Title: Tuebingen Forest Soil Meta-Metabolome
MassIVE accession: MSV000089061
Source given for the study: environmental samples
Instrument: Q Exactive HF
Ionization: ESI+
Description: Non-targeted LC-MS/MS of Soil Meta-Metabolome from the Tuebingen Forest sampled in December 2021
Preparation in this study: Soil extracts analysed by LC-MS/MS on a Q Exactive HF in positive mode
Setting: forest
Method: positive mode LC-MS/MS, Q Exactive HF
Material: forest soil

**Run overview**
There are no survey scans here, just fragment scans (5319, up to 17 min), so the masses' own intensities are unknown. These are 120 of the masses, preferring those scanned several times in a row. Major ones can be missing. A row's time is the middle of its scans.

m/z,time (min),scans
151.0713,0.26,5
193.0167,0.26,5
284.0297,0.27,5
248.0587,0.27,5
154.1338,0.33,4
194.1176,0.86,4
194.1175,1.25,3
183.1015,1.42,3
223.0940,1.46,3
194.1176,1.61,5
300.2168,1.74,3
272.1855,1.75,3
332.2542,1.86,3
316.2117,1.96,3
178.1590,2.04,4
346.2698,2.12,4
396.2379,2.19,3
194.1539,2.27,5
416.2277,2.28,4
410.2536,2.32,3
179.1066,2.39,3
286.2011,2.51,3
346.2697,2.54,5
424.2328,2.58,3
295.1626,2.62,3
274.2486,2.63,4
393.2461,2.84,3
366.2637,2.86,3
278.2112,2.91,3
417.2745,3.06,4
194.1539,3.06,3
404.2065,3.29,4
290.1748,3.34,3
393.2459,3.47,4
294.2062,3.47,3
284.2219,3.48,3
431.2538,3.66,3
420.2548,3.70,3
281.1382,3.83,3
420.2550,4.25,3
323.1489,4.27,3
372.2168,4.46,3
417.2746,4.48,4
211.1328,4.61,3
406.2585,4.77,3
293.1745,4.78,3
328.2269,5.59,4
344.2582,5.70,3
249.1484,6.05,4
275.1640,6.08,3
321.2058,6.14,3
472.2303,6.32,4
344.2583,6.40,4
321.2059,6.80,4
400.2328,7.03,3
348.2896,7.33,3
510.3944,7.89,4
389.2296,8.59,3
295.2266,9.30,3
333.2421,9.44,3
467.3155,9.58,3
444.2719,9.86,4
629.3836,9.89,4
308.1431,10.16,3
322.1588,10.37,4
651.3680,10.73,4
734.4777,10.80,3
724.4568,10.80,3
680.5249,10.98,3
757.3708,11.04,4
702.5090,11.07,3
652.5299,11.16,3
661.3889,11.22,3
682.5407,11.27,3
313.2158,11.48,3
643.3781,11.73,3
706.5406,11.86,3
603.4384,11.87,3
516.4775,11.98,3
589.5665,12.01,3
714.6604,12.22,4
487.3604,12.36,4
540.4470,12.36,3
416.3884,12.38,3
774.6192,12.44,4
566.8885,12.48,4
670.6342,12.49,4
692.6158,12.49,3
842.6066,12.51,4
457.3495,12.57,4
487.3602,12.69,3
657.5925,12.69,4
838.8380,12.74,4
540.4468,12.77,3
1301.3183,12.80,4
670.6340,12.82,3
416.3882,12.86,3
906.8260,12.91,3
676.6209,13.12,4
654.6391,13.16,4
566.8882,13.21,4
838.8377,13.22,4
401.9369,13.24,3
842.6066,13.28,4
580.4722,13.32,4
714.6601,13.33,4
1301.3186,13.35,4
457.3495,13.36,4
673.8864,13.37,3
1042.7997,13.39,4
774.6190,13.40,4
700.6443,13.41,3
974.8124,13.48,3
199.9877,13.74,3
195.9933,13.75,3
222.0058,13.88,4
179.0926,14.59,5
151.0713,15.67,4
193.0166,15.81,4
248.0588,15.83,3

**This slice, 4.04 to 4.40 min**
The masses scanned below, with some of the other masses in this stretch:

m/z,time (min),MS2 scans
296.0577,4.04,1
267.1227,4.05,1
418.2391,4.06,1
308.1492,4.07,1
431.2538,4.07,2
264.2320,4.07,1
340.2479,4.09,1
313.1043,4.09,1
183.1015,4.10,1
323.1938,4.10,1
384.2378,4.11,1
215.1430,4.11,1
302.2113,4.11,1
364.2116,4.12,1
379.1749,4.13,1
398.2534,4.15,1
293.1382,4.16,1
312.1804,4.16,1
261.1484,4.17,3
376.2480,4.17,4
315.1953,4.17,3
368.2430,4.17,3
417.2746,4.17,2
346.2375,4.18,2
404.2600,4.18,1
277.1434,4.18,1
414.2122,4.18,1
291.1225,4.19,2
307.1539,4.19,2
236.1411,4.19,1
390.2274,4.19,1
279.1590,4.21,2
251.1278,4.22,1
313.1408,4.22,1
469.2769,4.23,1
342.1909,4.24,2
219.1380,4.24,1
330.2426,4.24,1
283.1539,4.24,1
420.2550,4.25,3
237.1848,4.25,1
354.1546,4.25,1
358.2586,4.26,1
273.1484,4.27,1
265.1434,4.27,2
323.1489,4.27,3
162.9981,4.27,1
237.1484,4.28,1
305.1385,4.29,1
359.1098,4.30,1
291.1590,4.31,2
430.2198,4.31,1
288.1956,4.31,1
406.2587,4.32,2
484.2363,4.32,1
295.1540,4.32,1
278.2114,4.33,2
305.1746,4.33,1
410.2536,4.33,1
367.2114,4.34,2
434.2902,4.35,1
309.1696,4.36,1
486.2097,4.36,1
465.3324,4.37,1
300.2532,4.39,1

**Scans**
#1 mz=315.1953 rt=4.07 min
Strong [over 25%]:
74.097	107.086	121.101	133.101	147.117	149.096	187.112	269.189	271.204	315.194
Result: The ion is C20H27O3+. Confidence 1.00. Likely class: Prenol lipids.
Peaks:
  107.086 C8H11+
  187.112 C13H15O+
  315.194 precursor

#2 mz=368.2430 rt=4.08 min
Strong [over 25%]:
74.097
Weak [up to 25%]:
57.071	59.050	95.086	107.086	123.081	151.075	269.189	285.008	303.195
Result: The ion is C20H34NO5+. Confidence 0.98.
Peaks:
  57.071 C4H9+
  59.050 C3H7O+
  95.086 C7H11+
  107.086 C8H11+
  123.081 C8H11O+
  151.075 C9H11O2+

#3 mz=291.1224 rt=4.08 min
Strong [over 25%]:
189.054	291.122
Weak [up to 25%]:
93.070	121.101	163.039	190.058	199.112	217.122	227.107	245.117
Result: The ion is C16H19O5+. Confidence 0.99.
Peaks:
  93.070 C7H9+
  163.039 C9H7O3+
  189.054 C11H9O3+
  199.112 C14H15O+
  217.122 C14H17O2+
  227.107 C15H15O2+
  245.117 C15H17O3+
  291.122 precursor

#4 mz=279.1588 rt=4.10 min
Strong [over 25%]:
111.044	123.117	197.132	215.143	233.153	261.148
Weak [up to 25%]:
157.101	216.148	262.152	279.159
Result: Ion C16H23O4+, likely [M+H]+ of C16H22O4; structure open. Confidence 0.96.
Peaks:
  111.044 C6H7O2+
  157.101 C12H13+
  197.132 C15H17+
  215.143 C15H19O+
  233.153 C15H21O2+
  261.148 C16H21O3+
  279.159 precursor

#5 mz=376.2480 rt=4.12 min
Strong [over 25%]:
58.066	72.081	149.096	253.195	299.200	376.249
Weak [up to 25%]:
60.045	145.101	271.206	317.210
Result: Ion C22H34NO4+, likely [M+H]+ of C22H33NO4; structure open. Confidence 0.83.
Peaks:
  58.066 C3H8N+
  60.045 C2H6NO+
  72.081 C4H10N+
  253.195 C19H25+
  271.206 C19H27O+
  299.200 C20H27O2+
  376.249 precursor

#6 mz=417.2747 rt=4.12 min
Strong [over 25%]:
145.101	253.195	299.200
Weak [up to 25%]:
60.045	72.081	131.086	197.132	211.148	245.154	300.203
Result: The ion is C24H37N2O4+. This ion alone may not settle the call. Confidence 0.90.
Peaks:
  60.045 C2H6NO+
  72.081 C4H10N+
  197.132 C15H17+
  211.148 C16H19+
  245.154 C16H21O2+
  253.195 C19H25+
  299.200 C20H27O2+

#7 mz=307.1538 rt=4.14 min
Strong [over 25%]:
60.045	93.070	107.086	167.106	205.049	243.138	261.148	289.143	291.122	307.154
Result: Ion C17H23O5+, likely [M+H]+ of C17H22O5; structure open. Confidence 1.00.
Candidates for C17H22O5 [M+H]+, with the chance of each:
  Tenulin, CC1CC2OC(=O)C3(C)C2C(OC3(C)O)C2(C)C(=O)C=CC12, p=0.49
  CC1CCC23C4C(=O)OC2(C1)OC1OC(=O)C4C1(C)C3(C)C, p=0.07
  other, p=0.44
Peaks:
  93.070 C7H9+
  107.086 C8H11+
  167.106 C10H15O2+
  205.049 C11H9O4+
  243.138 C16H19O2+
  261.148 C16H21O3+
  289.143 C17H21O4+
  291.122 C16H19O5+
  307.154 precursor

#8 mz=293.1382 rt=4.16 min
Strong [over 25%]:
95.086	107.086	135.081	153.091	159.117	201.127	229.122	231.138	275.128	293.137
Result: Ion C16H21O5+, likely [M+H]+ of C16H20O5; structure open. Confidence 0.84.
Peaks:
  95.086 C7H11+
  107.086 C8H11+
  135.081 C9H11O+
  153.091 C9H13O2+
  201.127 C14H17O+
  229.122 C15H17O2+
  231.138 C15H19O2+
  275.128 C16H19O4+
  293.137 precursor

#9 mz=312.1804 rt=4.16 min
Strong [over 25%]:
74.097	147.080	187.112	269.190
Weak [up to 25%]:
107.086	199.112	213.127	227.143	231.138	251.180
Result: The ion is C16H26NO5+. Confidence 0.97.
Peaks:
  107.086 C8H11+
  147.080 C10H11O+
  187.112 C13H15O+
  199.112 C14H15O+
  213.127 C15H17O+
  231.138 C15H19O2+

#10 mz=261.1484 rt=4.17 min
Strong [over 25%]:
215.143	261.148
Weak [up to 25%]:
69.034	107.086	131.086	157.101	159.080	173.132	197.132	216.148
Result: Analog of Terrecyclic Acid (C=C1C(=O)CC2C3CCC(C(=O)O)C12CC3(C)C); mass difference +12.0000, +C. Likely C16H20O3, observed as [M+H]+. Treat the relationship as a lead only.
Peaks:
  107.086 C8H11+
  157.101 C12H13+
  159.080 C11H11O+
  197.132 C15H17+
  215.143 C15H19O+
  261.148 precursor

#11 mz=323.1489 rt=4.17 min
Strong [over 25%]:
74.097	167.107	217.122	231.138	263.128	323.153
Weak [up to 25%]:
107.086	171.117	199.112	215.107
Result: Ion C17H23O6+, likely [M+H]+ of C17H22O6; structure open. Confidence 0.94.
Peaks:
  107.086 C8H11+
  167.107 C10H15O2+
  171.117 C13H15+
  199.112 C14H15O+
  215.107 C14H15O2+
  217.122 C14H17O2+
  231.138 C15H19O2+
  263.128 C15H19O4+
  323.153 precursor

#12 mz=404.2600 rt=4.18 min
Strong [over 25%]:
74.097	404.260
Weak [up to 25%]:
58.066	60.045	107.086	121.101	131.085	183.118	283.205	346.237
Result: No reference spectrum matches. No formula scored well. By mass alone: 107.086 C8H11+, 74.097 C4H12N+.

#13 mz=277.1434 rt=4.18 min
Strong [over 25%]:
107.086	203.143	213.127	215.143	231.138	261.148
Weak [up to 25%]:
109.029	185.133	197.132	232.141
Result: The ion is C16H21O4+. Confidence 0.99.
Peaks:
  107.086 C8H11+
  109.029 C6H5O2+
  185.133 C14H17+
  197.132 C15H17+
  203.143 C14H19O+
  213.127 C15H17O+
  215.143 C15H19O+
  231.138 C15H19O2+

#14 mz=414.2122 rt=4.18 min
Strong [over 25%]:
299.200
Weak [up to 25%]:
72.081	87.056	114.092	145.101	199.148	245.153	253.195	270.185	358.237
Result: The ion is C20H32NO8+. A better scan would help confirm this. Some main peaks are unassigned, so the spectrum may be mixed.

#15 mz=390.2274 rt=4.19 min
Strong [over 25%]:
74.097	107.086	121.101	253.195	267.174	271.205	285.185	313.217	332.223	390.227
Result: Best ion formula, uncertain: C22H32NO5+. Confidence 0.69.
Peaks:
  74.097 C4H12N+
  107.086 C8H11+
  253.195 C19H25+
  267.174 C19H23O+
  285.185 C19H25O2+
  313.217 C21H29O2+
  332.223 C20H30NO3+
  390.227 precursor

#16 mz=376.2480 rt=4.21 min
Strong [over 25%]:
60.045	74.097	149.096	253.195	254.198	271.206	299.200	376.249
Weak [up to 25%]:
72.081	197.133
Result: The ion is C22H34NO4+. Confidence 0.99.
Peaks:
  60.045 C2H6NO+
  72.081 C4H10N+
  74.097 C4H12N+
  197.133 C15H17+
  253.195 C19H25+
  271.206 C19H27O+
  299.200 C20H27O2+
  376.249 precursor

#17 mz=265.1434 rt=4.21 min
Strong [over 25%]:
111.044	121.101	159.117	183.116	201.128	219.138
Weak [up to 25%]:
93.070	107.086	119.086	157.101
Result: The ion is C15H21O4+. Confidence 1.00.
Peaks:
  93.070 C7H9+
  107.086 C8H11+
  111.044 C6H7O2+
  119.086 C9H11+
  157.101 C12H13+
  183.116 C14H15+
  201.128 C14H17O+
  219.138 C14H19O2+

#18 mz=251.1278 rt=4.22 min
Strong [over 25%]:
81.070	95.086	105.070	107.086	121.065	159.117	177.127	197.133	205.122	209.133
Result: Ion C14H19O4+, likely [M+H]+ of C14H18O4; structure open. Confidence 0.92.
Candidates for C14H18O4 [M+H]+, with the chance of each:
  CC1(C)CC2(C)C(=O)OC3OC(=O)C4CCC1C342, p=0.04
  CC1=C(C)C2(C)OC1(C)C1(C)C(=O)OC(=O)C21C, p=0.04
  orobanchol ABC-rings, CC1(C)CCCC2=C1C1OC(=O)C(=CO)C1C2O, p=0.04
  other, p=0.88
Peaks:
  81.070 C6H9+
  95.086 C7H11+
  105.070 C8H9+
  107.086 C8H11+
  121.065 C8H9O+
  177.127 C12H17O+
  205.122 C13H17O2+

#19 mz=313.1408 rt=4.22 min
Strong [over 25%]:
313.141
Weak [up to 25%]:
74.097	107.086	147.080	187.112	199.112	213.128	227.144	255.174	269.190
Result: Best ion formula, uncertain: C17H22NaO4+. Confidence 0.60.
Peaks:
  107.086 C8H11+
  147.080 C10H11O+
  187.112 C13H15O+
  199.112 C14H15O+
  213.128 C15H17O+
  227.144 C16H19O+
  313.141 precursor

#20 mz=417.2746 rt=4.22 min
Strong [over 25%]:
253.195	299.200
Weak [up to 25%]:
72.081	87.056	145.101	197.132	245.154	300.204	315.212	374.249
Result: The ion is C24H37N2O4+. This ion alone may not settle the call. Confidence 0.91.
Peaks:
  72.081 C4H10N+
  87.056 C3H7N2O+
  197.132 C15H17+
  245.154 C16H21O2+
  253.195 C19H25+
  299.200 C20H27O2+

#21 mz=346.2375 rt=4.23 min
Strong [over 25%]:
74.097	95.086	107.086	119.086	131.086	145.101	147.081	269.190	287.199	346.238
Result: The ion is C21H32NO3+. Confidence 0.99.
Peaks:
  95.086 C7H11+
  107.086 C8H11+
  119.086 C9H11+
  147.081 C10H11O+
  269.190 C19H25O+
  346.238 precursor

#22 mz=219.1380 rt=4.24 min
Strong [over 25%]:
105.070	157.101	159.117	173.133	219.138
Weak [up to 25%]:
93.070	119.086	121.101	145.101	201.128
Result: The ion is C14H19O2+. Confidence 1.00.
Peaks:
  93.070 C7H9+
  105.070 C8H9+
  119.086 C9H11+
  157.101 C12H13+
  201.128 C14H17O+
  219.138 precursor

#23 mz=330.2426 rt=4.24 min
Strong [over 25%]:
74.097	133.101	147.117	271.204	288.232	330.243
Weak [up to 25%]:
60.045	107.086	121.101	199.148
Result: The ion is C21H32NO2+. Confidence 0.98.
Peaks:
  60.045 C2H6NO+
  74.097 C4H12N+
  107.086 C8H11+
  199.148 C15H19+
  288.232 C19H30NO+
  330.243 precursor

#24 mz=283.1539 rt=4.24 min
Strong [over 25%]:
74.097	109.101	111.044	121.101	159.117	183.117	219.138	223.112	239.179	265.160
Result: Ion C15H23O5+, likely [M+H]+ of C15H22O5; structure open. Confidence 0.98.
Peaks:
  109.101 C8H13+
  111.044 C6H7O2+
  183.117 C14H15+
  219.138 C14H19O2+

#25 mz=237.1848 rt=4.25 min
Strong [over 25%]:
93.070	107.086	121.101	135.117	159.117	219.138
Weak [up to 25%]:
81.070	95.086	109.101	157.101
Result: Ion C15H25O2+, likely [M+H]+ of C15H24O2; structure open. Confidence 1.00.
Candidates for C15H24O2 [M+H]+, with the chance of each:
  farnesoic acid, CC(C)=CCCC(C)=CCCC(C)=CC(=O)O, p=0.16
  CC(=O)OCC(C)=CC1=C(C)CCC1C(C)C, p=0.07
  2-(3,5,7-trimethyl-1-adamantyl)acetic acid, CC12CC3(C)CC(C)(C1)CC(CC(=O)O)(C2)C3, p=0.07
  other, p=0.70
Peaks:
  81.070 C6H9+
  93.070 C7H9+
  95.086 C7H11+
  107.086 C8H11+
  109.101 C8H13+
  157.101 C12H13+

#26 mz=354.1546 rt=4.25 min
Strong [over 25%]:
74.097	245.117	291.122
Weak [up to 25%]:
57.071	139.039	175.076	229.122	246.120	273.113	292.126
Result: Best ion formula, uncertain: C17H24NO7+. Confidence 0.84.
Peaks:
  57.071 C4H9+
  74.097 C4H12N+
  139.039 C7H7O3+
  175.076 C11H11O2+
  229.122 C15H17O2+
  245.117 C15H17O3+
  273.113 C16H17O4+
  291.122 C16H19O5+

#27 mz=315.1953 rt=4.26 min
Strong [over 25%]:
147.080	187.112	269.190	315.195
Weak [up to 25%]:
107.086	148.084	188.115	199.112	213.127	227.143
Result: [M+H]+ of C20H26O3. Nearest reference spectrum 1,4a-dimethyl-9-oxo-7-propan-2-yl-3,4,10,10a-tetrahydro-2H-phenanthrene-1-carboxylic acid, CC(C)c1ccc2c(c1)C(=O)CC1C(C)(C(=O)O)CCCC21C; the fit is partial, so an isomer is as likely.
Peaks:
  107.086 C8H11+
  147.080 C10H11O+
  187.112 C13H15O+
  199.112 C14H15O+
  213.127 C15H17O+
  227.143 C16H19O+
  269.190 C19H25O+
  315.195 precursor

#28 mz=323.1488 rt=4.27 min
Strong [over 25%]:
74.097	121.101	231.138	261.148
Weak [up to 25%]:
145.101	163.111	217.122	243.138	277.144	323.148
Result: Ion C17H23O6+, likely [M+H]+ of C17H22O6; structure open. Confidence 0.85.
Candidates for C17H22O6 [M+H]+, with the chance of each:
  CC(C)(C)C12CC3OC(=O)C4(CCCC34C13COC(=O)C3O)O2, p=0.07
  CC1CCC23C4C(=O)OC2(OC2OC(=O)C4C2(C)C3(C)C)C1O, p=0.03
  other, p=0.90
Peaks:
  163.111 C11H15O+
  217.122 C14H17O2+
  231.138 C15H19O2+
  243.138 C16H19O2+
  261.148 C16H21O3+
  277.144 C16H21O4+
  323.148 precursor

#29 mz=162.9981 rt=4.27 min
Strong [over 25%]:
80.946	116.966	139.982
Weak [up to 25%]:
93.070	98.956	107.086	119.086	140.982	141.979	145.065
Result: Reads as inorganic or metal-containing ion. Confidence 0.80.

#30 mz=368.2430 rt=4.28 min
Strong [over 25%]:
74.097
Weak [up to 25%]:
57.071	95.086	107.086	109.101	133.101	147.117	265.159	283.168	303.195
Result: Best ion formula, uncertain: C20H34NO5+. Confidence 0.90.
Candidates for C20H30O5 [M+NH4]+, with the chance of each:
  C=C1CCC2C(C)(CO)C(O)CCC2(C)C1CC(O)C1=CCOC1=O, p=0.19
  CC12CCC3C(C)(CO)C(O)CCC3(C)C1CC(C1=CCOC1=O)O2, p=0.10
  other, p=0.71
Peaks:
  57.071 C4H9+
  74.097 C4H12N+
  95.086 C7H11+
  107.086 C8H11+
  109.101 C8H13+
  265.159 C19H21O+
  303.195 C19H27O3+

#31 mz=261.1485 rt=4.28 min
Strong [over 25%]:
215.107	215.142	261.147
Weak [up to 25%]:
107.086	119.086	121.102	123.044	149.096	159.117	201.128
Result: The ion is C16H21O3+. Confidence 1.00.
Peaks:
  107.086 C8H11+
  119.086 C9H11+
  123.044 C7H7O2+
  201.128 C14H17O+
  215.107 C14H15O2+
  215.142 C15H19O+
  261.147 precursor

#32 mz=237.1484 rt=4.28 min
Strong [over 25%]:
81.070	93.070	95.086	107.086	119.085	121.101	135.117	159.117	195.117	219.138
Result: The ion is C14H21O3+. Confidence 1.00.
Peaks:
  81.070 C6H9+
  93.070 C7H9+
  95.086 C7H11+
  107.086 C8H11+
  119.085 C9H11+
  219.138 C14H19O2+

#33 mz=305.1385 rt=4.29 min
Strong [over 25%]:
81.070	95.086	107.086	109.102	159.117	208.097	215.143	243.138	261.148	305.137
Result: The ion is C17H21O5+. Confidence 0.93.
Peaks:
  81.070 C6H9+
  95.086 C7H11+
  107.086 C8H11+
  109.102 C8H13+
  215.143 C15H19O+
  243.138 C16H19O2+
  261.148 C16H21O3+
  305.137 precursor

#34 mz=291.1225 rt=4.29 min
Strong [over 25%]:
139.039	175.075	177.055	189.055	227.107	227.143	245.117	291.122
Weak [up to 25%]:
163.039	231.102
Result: The ion is C16H19O5+. Confidence 1.00.
Peaks:
  139.039 C7H7O3+
  163.039 C9H7O3+
  175.075 C11H11O2+
  177.055 C10H9O3+
  189.055 C11H9O3+
  227.107 C15H15O2+
  231.102 C14H15O3+
  245.117 C15H17O3+
  291.122 precursor

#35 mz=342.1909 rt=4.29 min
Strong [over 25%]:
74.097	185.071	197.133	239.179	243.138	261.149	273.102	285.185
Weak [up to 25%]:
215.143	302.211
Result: Best ion formula, uncertain: C17H28NO6+. Confidence 0.58.
Peaks:
  74.097 C4H12N+
  197.133 C15H17+
  215.143 C15H19O+
  243.138 C16H19O2+
  261.149 C16H21O3+

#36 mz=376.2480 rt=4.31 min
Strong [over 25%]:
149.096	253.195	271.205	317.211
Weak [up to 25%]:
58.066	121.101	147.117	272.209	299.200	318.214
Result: The ion is C22H34NO4+. Confidence 0.99. Likely class: Prenol lipids.
Peaks:
  58.066 C3H8N+
  253.195 C19H25+
  271.205 C19H27O+
  299.200 C20H27O2+

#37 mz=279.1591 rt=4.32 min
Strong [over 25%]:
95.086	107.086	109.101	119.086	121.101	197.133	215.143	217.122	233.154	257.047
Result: Ion C16H23O4+, likely [M+H]+ of C16H22O4; structure open. Confidence 0.85.
Peaks:
  95.086 C7H11+
  107.086 C8H11+
  109.101 C8H13+
  119.086 C9H11+
  197.133 C15H17+
  215.143 C15H19O+
  217.122 C14H17O2+
  233.154 C15H21O2+

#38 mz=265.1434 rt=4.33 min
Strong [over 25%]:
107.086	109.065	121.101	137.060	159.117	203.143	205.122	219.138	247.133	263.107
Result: Ion C15H21O4+, likely [M+H]+ of C15H20O4; structure open. Confidence 0.92.
Candidates for C15H20O4 [M+H]+, with the chance of each:
  Burrodin, C=C1C(=O)OC2CC(C)C3C(O)CC(=O)C3(C)CC12, p=0.15
  CC(C(=O)O)=C1CCC2(C)CCC(=O)C(C)C2C1=O, p=0.04
  C=C1C2(CC=O)OC(OC2=O)C2(C)C(C)CCC12C, p=0.03
  other, p=0.78
Peaks:
  107.086 C8H11+
  109.065 C7H9O+
  137.060 C8H9O2+
  203.143 C14H19O+
  205.122 C13H17O2+
  219.138 C14H19O2+
  247.133 C15H19O3+

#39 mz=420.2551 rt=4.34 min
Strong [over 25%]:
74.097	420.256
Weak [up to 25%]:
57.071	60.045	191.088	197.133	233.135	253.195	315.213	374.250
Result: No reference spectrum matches. No formula scored well. Precursor loses CH2O2 to 374.250.

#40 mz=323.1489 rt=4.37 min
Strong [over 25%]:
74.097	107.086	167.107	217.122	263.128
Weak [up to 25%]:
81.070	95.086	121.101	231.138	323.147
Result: Ion C17H23O6+, likely [M+H]+ of C17H22O6; structure open. Confidence 0.93.
Peaks:
  81.070 C6H9+
  95.086 C7H11+
  107.086 C8H11+
  167.107 C10H15O2+
  217.122 C14H17O2+
  231.138 C15H19O2+
  263.128 C15H19O4+
  323.147 precursor

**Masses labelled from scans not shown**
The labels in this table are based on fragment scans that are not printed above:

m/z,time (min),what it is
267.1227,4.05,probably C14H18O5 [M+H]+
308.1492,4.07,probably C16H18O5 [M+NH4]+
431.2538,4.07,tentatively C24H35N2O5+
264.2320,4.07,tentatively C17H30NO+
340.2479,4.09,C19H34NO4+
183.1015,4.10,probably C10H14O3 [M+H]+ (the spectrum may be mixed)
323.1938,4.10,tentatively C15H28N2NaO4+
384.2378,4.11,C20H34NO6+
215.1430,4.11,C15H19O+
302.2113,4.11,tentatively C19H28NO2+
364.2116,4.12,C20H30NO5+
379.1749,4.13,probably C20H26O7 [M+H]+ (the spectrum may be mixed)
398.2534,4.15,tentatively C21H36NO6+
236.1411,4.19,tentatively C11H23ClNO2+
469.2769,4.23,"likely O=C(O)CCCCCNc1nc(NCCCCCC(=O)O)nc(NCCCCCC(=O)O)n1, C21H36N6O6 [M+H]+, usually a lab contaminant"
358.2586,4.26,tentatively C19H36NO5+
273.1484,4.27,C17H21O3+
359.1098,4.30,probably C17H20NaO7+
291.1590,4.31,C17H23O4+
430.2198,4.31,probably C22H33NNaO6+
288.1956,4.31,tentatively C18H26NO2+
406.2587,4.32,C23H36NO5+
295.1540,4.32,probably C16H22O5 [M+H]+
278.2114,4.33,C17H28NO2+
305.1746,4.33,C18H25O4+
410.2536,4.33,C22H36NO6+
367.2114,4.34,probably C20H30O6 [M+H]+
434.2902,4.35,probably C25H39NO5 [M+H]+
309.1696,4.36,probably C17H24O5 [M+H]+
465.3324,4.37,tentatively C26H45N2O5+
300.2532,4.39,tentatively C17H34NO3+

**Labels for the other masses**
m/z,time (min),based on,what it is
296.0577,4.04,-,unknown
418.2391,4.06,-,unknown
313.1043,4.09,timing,probably [M+Na]+ of the molecule that gives 308.1492 (C16H18O5)
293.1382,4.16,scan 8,probably C16H20O5 [M+H]+
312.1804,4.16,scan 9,C16H26NO5+
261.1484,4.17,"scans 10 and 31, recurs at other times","probably C16H20O3 [M+H]+ (perhaps background, or a peak's tail)"
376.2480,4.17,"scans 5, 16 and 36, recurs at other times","probably C22H33NO4 [M+H]+ (perhaps background, or a peak's tail)"
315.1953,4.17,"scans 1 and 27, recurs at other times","tentatively 1,4a-dimethyl-9-oxo-7-propan-2-yl-3,4,10,10a-tetrahydro-2H-phenanthrene-1-carboxylic acid or an isomer, C20H26O3 [M+H]+ (perhaps background, or a peak's tail)"
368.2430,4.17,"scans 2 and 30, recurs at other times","C20H34NO5+ (perhaps background, or a peak's tail)"
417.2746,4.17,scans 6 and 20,probably C24H37N2O4+
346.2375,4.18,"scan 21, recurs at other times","C21H32NO3+ (perhaps background, or a peak's tail)"
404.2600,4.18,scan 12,unknown
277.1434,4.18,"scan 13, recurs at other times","C16H21O4+ (perhaps background, or a peak's tail)"
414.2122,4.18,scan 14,probably C20H32NO8+ (the spectrum may be mixed)
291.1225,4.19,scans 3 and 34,C16H19O5+
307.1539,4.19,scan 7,probably C17H22O5 [M+H]+
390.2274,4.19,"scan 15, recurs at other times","tentatively C22H32NO5+ (perhaps background, or a peak's tail)"
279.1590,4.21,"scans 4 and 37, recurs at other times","probably C16H22O4 [M+H]+ (perhaps background, or a peak's tail)"
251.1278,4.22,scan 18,probably C14H18O4 [M+H]+
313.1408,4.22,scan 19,tentatively C17H22NaO4+
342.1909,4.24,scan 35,tentatively C17H28NO6+
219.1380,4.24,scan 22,C14H19O2+
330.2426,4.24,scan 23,C21H32NO2+
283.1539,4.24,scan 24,probably C15H22O5 [M+H]+
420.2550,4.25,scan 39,unknown
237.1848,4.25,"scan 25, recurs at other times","probably C15H24O2 [M+H]+ (perhaps background, or a peak's tail)"
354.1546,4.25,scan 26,tentatively C17H24NO7+
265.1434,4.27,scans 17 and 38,probably C15H20O4 [M+H]+
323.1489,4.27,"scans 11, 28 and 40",probably C17H22O6 [M+H]+
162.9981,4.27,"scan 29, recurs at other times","probably an inorganic or metal-containing ion (perhaps background, or a peak's tail)"
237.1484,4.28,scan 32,C14H21O3+
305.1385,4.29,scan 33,C17H21O5+
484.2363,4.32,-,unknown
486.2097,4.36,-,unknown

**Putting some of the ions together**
- At 4.07 min, 2 masses probably come from one molecule, C16H18O5: 308.1492 [M+NH4]+ and 313.1043 [M+Na]+.